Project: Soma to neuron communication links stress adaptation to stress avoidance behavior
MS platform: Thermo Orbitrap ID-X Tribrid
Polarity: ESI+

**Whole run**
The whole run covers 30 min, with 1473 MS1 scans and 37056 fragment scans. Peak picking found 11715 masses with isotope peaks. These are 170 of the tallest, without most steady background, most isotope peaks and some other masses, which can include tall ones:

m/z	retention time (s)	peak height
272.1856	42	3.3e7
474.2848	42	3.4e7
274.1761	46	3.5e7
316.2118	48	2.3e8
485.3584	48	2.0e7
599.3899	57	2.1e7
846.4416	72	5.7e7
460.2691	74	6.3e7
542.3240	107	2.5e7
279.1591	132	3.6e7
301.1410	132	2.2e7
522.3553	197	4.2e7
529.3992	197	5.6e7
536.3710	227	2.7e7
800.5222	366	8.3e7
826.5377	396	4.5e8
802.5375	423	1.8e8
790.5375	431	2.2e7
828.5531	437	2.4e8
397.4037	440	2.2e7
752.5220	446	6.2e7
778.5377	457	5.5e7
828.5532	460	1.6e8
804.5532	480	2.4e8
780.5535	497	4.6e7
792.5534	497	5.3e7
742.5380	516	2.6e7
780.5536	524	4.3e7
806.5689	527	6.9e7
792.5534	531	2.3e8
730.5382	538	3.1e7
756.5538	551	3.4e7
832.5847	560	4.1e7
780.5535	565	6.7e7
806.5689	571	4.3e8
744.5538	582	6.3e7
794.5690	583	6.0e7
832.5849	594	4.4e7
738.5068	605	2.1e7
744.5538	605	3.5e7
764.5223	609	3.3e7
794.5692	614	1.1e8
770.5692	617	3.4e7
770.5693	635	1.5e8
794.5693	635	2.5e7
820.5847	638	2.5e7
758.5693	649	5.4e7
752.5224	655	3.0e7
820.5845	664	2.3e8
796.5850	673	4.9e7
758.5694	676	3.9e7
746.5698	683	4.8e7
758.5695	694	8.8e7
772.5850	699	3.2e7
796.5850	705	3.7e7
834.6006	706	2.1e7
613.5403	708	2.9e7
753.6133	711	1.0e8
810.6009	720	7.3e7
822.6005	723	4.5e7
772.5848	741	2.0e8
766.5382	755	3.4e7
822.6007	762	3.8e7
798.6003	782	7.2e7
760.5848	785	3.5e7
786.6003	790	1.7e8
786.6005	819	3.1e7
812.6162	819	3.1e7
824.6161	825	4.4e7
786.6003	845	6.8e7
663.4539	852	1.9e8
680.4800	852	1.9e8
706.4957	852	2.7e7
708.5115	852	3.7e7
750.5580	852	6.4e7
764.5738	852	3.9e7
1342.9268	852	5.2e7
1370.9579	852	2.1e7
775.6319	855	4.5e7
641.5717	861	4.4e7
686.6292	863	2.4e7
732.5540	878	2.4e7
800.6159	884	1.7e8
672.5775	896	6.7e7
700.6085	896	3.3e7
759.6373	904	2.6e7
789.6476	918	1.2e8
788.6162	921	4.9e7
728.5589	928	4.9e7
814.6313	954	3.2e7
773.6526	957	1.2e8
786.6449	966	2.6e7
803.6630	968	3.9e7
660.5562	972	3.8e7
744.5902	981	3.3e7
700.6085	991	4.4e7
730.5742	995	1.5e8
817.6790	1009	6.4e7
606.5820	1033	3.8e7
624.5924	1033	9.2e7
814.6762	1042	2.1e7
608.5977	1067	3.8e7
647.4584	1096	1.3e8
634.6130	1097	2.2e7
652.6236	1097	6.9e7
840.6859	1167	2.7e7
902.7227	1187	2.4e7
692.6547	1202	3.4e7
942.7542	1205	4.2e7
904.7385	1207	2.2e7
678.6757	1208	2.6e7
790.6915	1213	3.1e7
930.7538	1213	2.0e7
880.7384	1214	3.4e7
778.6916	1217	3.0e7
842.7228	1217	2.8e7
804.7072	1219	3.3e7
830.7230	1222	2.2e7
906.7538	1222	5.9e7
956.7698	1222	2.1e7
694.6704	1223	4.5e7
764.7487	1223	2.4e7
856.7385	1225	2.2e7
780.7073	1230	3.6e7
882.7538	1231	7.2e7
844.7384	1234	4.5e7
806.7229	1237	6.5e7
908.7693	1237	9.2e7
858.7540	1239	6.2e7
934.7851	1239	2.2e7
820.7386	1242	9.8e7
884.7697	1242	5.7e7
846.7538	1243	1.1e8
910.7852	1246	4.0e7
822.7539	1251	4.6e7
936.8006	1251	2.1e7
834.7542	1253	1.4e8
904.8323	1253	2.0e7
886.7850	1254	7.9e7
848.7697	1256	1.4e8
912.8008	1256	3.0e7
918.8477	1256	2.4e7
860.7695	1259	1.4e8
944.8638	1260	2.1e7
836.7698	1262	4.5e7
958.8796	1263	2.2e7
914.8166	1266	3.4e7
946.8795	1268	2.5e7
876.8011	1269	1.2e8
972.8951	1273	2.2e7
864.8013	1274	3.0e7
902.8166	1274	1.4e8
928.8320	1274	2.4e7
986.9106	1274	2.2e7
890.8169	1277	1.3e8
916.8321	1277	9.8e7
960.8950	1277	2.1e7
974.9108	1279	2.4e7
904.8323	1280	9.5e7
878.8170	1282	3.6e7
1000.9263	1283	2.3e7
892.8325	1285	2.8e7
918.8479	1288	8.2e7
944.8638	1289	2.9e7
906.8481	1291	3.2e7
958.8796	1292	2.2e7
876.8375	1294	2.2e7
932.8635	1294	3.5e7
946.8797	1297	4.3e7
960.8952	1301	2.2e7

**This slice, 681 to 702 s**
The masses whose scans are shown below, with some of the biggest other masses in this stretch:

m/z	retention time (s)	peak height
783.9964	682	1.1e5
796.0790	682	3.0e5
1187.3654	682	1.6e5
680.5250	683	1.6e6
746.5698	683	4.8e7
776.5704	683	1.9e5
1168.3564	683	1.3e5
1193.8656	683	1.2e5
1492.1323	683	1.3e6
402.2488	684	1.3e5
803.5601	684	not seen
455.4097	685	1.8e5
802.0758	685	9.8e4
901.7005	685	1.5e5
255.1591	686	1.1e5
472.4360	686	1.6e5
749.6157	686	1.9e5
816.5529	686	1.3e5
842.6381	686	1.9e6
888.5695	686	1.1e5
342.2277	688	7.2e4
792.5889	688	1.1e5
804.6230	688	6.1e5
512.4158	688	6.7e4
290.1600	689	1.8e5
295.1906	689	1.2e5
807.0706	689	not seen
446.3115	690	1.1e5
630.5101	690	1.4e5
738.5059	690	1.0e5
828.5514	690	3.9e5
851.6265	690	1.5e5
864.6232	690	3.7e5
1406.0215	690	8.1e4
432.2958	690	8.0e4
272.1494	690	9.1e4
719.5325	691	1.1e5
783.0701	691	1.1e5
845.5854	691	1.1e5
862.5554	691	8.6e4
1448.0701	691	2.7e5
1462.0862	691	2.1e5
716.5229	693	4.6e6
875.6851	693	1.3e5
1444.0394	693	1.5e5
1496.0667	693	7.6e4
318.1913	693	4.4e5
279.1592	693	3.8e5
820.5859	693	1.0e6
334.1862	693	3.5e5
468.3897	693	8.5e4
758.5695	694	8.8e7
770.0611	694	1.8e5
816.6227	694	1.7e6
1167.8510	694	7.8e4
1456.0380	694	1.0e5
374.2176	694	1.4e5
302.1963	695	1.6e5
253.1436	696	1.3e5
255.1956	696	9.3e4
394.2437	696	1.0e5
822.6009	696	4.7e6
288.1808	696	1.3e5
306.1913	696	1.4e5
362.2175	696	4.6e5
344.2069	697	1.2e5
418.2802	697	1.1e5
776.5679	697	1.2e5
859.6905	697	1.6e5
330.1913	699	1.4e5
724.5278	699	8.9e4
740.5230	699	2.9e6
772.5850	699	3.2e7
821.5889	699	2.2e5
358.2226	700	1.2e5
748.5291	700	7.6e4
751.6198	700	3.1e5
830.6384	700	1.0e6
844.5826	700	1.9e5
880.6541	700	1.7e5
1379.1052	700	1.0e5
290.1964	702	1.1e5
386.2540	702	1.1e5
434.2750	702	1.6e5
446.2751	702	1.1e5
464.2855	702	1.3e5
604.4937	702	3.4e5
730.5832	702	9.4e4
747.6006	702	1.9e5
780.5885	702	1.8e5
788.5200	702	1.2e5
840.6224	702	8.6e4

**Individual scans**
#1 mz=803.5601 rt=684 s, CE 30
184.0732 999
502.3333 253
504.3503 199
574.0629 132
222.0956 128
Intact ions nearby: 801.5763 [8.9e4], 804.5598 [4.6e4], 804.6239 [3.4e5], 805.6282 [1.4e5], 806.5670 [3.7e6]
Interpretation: A weak lead: PS 37:2, C43H80NO10P, [M+H]+. The selected precursor is its M+1 isotope peak. Confidence 0.57.

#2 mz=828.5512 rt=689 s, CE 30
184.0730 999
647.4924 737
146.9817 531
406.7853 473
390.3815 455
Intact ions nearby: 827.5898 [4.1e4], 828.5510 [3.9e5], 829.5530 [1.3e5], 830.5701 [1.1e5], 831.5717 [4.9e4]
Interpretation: Composition C46H80NNaO8P+; not identified further. Confidence 0.91. Likely class: Glycerophospholipids. This ion alone may not settle the call.

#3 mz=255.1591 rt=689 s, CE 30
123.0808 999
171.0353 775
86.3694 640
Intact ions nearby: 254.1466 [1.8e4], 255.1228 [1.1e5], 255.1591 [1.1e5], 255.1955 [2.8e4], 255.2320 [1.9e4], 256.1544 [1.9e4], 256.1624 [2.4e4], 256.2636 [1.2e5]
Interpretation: Tentative composition C14H23O4+. A better scan would help confirm this. Some main peaks are unassigned, so the spectrum may be mixed. The spectrum may be mixed.

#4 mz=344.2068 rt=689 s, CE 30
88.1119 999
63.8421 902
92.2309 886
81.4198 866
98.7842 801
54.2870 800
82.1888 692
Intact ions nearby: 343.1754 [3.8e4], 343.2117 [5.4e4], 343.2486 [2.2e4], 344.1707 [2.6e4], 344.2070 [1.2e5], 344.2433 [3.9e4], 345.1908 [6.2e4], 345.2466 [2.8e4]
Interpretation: Tentative composition C17H30NO6+. A better scan would help confirm this. Some main peaks are unassigned, so the spectrum may be mixed.

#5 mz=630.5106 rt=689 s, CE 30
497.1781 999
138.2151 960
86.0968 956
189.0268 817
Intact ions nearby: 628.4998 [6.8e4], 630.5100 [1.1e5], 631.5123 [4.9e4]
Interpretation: Tentative composition C39H68NO5+. A better scan would help confirm this. Some main peaks are unassigned, so the spectrum may be mixed.

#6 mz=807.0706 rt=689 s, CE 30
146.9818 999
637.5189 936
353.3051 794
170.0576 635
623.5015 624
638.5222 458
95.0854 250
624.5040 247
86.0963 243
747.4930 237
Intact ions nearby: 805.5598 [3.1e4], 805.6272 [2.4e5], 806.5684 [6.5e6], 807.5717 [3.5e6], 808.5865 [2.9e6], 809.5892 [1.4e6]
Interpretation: Fragments with one fitting formula: 95.0854 C7H11+, 86.0963 C5H12N+.

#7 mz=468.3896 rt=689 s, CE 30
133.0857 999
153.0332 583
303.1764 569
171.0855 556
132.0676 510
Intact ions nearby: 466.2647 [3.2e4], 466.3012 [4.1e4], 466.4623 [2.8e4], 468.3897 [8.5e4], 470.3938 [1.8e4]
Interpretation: Tentative composition C24H54NO7+. A better scan would help confirm this. Some main peaks are unassigned, so the spectrum may be mixed.

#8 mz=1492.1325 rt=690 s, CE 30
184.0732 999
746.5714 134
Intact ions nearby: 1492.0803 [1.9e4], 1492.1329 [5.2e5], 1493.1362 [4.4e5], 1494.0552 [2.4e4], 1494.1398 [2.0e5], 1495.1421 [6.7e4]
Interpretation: Likely the lipid PC 33:1 (C41H80NO8P, [2M+H]+). This ion alone may not settle the call. Confidence 0.85.

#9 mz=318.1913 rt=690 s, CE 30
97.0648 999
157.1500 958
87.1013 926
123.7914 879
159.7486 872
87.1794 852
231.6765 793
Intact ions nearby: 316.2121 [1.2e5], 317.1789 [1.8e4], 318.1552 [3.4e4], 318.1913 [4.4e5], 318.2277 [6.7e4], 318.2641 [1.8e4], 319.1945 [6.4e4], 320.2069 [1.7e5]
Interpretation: Tentative composition C15H28NO6+. A better scan would help confirm this. Some main peaks are unassigned, so the spectrum may be mixed.

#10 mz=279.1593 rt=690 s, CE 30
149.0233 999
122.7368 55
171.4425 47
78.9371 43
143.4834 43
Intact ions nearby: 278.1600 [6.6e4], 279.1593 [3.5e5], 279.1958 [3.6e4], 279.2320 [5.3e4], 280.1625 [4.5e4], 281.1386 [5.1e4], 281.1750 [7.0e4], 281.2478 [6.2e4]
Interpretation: Composition C16H23O4+; not identified further. Confidence 0.98. Likely class: Benzene and substituted derivatives. A better scan would help confirm this.
Ranked candidates for C16H22O4 [M+H]+:
Dibutyl phthalate, CCCCOC(=O)c1ccccc1C(=O)OCCCC: 0.27
Diisobutyl phthalate, CC(C)COC(=O)c1ccccc1C(=O)OCC(C)C: 0.12
none of these: 0.61

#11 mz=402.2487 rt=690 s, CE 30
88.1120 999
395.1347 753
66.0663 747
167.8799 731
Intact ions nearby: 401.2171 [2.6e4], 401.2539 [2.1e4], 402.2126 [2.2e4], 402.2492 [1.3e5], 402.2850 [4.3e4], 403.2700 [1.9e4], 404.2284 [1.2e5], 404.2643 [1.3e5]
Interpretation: Tentative composition C20H36NO7+. This ion alone may not settle the call.

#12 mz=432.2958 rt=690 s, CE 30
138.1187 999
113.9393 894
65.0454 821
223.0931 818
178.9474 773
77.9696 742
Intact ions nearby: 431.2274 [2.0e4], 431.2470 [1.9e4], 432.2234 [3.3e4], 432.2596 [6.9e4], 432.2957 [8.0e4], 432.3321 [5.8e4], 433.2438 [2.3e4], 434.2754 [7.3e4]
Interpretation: Tentative composition C22H42NO7+. A better scan would help confirm this. Some main peaks are unassigned, so the spectrum may be mixed. The spectrum may be mixed.

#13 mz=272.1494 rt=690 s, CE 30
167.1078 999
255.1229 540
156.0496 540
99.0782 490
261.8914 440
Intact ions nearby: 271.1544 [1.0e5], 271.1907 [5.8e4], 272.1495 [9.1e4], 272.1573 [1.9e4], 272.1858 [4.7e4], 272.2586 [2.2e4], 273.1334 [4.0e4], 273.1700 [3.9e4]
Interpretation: Mass differences fit NH3 to 255.1229. Composition C13H22NO5+; not identified further. A better scan would help confirm this.

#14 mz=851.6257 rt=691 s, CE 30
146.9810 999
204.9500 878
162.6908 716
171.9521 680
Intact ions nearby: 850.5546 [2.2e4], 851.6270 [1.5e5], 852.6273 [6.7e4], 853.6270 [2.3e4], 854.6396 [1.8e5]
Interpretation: Tentative composition C48H88N2O8P+. This ion alone may not settle the call. Some main peaks are unassigned, so the spectrum may be mixed.

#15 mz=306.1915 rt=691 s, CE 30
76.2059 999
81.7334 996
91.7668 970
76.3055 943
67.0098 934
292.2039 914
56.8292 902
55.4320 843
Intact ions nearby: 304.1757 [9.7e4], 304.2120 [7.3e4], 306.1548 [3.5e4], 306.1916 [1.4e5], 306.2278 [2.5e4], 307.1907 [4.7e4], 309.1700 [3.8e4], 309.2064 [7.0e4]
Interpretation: Tentative composition C14H28NO6+. A better scan would help confirm this. Some main peaks are unassigned, so the spectrum may be mixed.

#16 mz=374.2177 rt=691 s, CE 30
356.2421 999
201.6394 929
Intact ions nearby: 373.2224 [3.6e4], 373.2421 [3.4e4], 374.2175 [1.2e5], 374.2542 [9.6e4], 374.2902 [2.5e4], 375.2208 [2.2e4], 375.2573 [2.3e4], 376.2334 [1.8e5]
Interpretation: Tentative composition C18H32NO7+. A better scan would help confirm this. Some main peaks are unassigned, so the spectrum may be mixed.

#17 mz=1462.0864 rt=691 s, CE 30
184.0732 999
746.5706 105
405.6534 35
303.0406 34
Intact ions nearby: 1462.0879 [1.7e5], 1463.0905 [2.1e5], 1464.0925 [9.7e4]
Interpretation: A weak lead: PC 31:0, C39H78NO8P, [2M+Na]+. This ion alone may not settle the call. Confidence 0.60.

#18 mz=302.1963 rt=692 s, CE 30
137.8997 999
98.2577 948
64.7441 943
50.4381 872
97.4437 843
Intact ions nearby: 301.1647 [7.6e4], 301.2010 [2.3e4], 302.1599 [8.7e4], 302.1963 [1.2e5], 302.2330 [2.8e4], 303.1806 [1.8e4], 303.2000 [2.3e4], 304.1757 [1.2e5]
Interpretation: Tentative composition C15H28NO5+. A better scan would help confirm this. Some main peaks are unassigned, so the spectrum may be mixed.

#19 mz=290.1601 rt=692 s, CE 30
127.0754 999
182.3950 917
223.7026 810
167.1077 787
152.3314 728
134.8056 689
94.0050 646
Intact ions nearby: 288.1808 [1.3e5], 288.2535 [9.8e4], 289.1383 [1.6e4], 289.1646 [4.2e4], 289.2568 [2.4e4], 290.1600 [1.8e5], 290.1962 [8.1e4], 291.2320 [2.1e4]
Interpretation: Composition C13H24NO6+; not identified further. A better scan would help confirm this. Some main peaks are unassigned, so the spectrum may be mixed.

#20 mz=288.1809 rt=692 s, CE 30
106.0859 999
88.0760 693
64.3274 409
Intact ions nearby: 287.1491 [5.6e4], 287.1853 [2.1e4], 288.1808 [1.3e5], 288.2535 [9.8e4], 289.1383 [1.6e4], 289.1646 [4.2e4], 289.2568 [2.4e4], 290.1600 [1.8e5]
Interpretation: Composition C14H26NO5+; not identified further. Confidence 0.98.

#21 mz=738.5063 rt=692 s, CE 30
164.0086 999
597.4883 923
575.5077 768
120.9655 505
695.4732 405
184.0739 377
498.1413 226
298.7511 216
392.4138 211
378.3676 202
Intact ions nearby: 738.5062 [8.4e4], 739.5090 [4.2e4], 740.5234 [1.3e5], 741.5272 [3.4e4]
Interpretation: Composition C39H74NNaO8P+; not identified further. This ion alone may not settle the call.

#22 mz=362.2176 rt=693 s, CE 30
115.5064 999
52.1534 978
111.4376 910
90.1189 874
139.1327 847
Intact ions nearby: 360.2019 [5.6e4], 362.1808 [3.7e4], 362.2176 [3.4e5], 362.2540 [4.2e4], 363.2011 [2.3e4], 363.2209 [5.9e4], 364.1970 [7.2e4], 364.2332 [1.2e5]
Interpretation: Tentative composition C17H32NO7+. A better scan would help confirm this. Some main peaks are unassigned, so the spectrum may be mixed.

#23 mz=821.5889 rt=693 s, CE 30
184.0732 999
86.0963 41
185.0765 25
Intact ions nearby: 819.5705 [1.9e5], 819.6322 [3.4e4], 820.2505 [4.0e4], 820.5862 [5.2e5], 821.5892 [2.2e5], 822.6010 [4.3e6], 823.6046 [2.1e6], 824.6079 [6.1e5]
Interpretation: Tentative composition C47H83NO8P+.

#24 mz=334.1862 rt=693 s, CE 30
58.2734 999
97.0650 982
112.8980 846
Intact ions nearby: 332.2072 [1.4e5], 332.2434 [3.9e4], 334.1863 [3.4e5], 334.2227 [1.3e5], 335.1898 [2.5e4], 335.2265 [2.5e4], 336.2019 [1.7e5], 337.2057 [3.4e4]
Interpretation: Composition C15H28NO7+; not identified further. A better scan would help confirm this. Some main peaks are unassigned, so the spectrum may be mixed.

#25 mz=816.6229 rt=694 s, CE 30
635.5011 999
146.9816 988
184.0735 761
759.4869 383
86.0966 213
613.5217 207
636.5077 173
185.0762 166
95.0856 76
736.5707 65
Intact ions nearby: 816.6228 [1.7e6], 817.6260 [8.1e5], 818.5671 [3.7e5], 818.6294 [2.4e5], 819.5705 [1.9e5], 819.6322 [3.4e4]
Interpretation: Fragments with one fitting formula: 95.0856 C7H11+, 86.0966 C5H12N+.

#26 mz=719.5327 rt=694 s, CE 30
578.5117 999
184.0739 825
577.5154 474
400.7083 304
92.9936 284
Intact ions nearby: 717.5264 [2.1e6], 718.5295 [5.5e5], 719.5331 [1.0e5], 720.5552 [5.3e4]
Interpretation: Mass differences fit C2H8NO4P to 578.5117. Tentative composition C38H76N2O8P+. Confidence 0.62.

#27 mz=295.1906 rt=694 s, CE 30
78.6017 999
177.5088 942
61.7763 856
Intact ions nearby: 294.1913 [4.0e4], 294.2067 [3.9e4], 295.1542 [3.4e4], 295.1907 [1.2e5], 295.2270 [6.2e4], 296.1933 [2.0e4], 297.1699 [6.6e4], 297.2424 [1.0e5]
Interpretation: Tentative composition C17H27O4+. A better scan would help confirm this. Some main peaks are unassigned, so the spectrum may be mixed.

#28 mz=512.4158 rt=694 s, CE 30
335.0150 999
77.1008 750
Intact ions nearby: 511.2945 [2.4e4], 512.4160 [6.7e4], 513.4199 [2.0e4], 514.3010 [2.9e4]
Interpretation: Tentative composition C26H58NO8+. A better scan would help confirm this. Some main peaks are unassigned, so the spectrum may be mixed.

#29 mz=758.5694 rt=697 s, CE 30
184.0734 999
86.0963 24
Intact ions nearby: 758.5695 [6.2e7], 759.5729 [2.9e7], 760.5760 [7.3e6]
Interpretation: Lipid PC 34:2 (C42H80NO8P, [M+H]+); chains and positions are not fixed. Confidence 0.99.

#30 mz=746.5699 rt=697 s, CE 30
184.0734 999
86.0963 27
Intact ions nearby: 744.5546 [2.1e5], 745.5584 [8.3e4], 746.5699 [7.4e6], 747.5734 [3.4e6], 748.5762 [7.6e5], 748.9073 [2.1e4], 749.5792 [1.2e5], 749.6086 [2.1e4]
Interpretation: Elutes with scan 8, and the two masses fit one molecule, C41H80NO8P, as [2M+H]+ there and [M+H]+ here. So this ion is probably C41H81NO8P+.

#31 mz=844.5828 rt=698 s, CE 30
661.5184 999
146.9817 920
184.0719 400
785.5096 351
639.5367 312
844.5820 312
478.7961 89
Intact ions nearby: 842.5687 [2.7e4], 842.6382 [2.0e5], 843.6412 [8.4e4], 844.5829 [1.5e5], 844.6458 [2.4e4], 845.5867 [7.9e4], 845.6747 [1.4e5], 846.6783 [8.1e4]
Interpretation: C47H84NNaO8P+; most likely C47H84NO8P as [M+Na]+. No structure assigned. Confidence 0.98. Likely class: Glycerophospholipids.

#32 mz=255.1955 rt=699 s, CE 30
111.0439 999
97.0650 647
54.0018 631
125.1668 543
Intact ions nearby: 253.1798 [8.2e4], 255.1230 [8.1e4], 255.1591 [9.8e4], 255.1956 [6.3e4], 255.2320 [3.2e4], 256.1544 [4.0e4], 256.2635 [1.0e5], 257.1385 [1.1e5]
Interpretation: Composition C15H27O3+; not identified further. Confidence 0.96.
Ranked candidates for C15H26O3 [M+H]+:
2-ethoxy-6-octyl-2H-pyran-5-one, CCCCCCCCC1OC(OCC)C=CC1=O: 0.18
none of these: 0.82

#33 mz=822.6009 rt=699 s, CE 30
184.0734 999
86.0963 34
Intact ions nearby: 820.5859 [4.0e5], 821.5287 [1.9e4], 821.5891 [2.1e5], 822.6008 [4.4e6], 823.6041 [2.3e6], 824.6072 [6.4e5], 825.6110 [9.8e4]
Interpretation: Tentative composition C47H85NO8P+.

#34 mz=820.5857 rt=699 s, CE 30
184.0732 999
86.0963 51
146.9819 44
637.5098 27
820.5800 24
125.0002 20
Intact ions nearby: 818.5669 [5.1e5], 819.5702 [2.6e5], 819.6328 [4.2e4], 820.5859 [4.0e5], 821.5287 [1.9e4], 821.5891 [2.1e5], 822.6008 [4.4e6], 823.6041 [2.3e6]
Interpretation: C47H83NO8P+; most likely C47H82NO8P as [M+H]+. No structure assigned. Confidence 0.95.

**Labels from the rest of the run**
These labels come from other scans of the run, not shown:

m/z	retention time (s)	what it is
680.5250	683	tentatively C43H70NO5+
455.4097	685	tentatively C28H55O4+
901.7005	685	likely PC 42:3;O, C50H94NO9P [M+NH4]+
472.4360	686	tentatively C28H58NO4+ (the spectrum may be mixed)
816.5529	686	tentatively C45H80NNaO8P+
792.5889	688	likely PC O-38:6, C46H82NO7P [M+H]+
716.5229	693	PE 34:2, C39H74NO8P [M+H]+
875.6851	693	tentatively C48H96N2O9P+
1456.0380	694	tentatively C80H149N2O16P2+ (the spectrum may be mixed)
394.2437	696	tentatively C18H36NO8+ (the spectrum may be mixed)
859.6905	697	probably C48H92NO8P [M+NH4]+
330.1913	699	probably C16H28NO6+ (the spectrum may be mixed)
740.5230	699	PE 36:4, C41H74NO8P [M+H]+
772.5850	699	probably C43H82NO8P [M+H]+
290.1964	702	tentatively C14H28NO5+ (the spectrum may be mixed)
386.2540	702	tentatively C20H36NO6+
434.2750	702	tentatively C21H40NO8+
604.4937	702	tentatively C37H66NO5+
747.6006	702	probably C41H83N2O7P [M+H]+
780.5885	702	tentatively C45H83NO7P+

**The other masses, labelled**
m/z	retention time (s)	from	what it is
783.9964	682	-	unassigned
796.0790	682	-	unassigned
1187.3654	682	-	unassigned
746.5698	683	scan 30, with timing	probably [M+H]+ of the molecule that gives 1492.1323 (likely PC 33:1)
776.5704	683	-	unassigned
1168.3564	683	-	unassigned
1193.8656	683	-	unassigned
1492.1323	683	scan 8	likely PC 33:1, C41H80NO8P [2M+H]+
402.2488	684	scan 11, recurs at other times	tentatively C20H36NO7+ (perhaps background, or a peak's tail)
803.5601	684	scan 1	perhaps an isotope peak of C43H81NO10P+ (not in the survey scan, so doubtful)
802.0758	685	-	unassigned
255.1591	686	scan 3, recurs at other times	tentatively C14H23O4+ (the spectrum may be mixed) (perhaps background, or a peak's tail)
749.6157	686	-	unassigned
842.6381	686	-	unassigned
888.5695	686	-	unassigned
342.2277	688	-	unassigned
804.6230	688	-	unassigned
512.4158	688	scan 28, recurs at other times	tentatively C26H58NO8+ (the spectrum may be mixed) (perhaps background, or a peak's tail)
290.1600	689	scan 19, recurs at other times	probably C13H24NO6+ (the spectrum may be mixed) (perhaps background, or a peak's tail)
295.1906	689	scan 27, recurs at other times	tentatively C17H27O4+ (the spectrum may be mixed) (perhaps background, or a peak's tail)
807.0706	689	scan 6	unassigned
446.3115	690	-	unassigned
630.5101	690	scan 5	tentatively C39H68NO5+ (the spectrum may be mixed)
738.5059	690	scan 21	probably C39H74NNaO8P+
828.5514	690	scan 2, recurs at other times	probably C46H80NNaO8P+ (perhaps background, or a peak's tail)
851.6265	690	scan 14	tentatively C48H88N2O8P+ (the spectrum may be mixed)
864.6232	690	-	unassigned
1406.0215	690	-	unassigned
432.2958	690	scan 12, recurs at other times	tentatively C22H42NO7+ (the spectrum may be mixed) (perhaps background, or a peak's tail)
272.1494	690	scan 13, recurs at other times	probably C13H22NO5+ (perhaps background, or a peak's tail)
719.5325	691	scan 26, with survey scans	probably an isotope peak of 716.5229, and not the ion that its scan alone suggests
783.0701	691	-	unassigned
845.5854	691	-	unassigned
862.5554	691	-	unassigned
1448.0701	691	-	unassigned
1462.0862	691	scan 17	tentatively PC 31:0, C39H78NO8P [2M+Na]+
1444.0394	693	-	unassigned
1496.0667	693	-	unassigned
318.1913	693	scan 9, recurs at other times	tentatively C15H28NO6+ (the spectrum may be mixed) (perhaps background, or a peak's tail)
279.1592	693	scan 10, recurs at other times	probably C16H23O4+ (perhaps background, or a peak's tail)
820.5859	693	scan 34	probably C47H82NO8P [M+H]+
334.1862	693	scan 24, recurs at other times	probably C15H28NO7+ (the spectrum may be mixed) (perhaps background, or a peak's tail)
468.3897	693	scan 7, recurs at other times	tentatively C24H54NO7+ (the spectrum may be mixed) (perhaps background, or a peak's tail)
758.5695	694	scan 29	PC 34:2, C42H80NO8P [M+H]+
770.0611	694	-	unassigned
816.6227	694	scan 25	unassigned
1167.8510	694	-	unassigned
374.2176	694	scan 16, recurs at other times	tentatively C18H32NO7+ (the spectrum may be mixed) (perhaps background, or a peak's tail)
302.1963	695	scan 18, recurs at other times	tentatively C15H28NO5+ (the spectrum may be mixed) (perhaps background, or a peak's tail)
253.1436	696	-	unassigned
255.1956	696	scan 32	C15H27O3+
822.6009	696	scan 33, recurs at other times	tentatively C47H85NO8P+ (perhaps background, or a peak's tail)
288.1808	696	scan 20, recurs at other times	C14H26NO5+ (perhaps background, or a peak's tail)
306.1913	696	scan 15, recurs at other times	tentatively C14H28NO6+ (the spectrum may be mixed) (perhaps background, or a peak's tail)
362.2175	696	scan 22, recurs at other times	tentatively C17H32NO7+ (the spectrum may be mixed) (perhaps background, or a peak's tail)
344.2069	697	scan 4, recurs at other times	tentatively C17H30NO6+ (the spectrum may be mixed) (perhaps background, or a peak's tail)
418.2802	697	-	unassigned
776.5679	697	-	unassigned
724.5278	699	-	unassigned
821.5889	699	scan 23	perhaps an isotope peak of C47H83NO8P+
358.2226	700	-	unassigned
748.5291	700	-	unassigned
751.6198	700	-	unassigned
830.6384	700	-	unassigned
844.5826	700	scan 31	probably C47H84NO8P [M+Na]+
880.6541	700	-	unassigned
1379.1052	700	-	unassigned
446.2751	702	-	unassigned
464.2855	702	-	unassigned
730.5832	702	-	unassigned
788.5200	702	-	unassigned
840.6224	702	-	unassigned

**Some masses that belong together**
- At 683 s, 2 masses probably come from one molecule, likely PC 33:1 (C41H80NO8P): 1492.1323 [2M+H]+ and 746.5698 [M+H]+.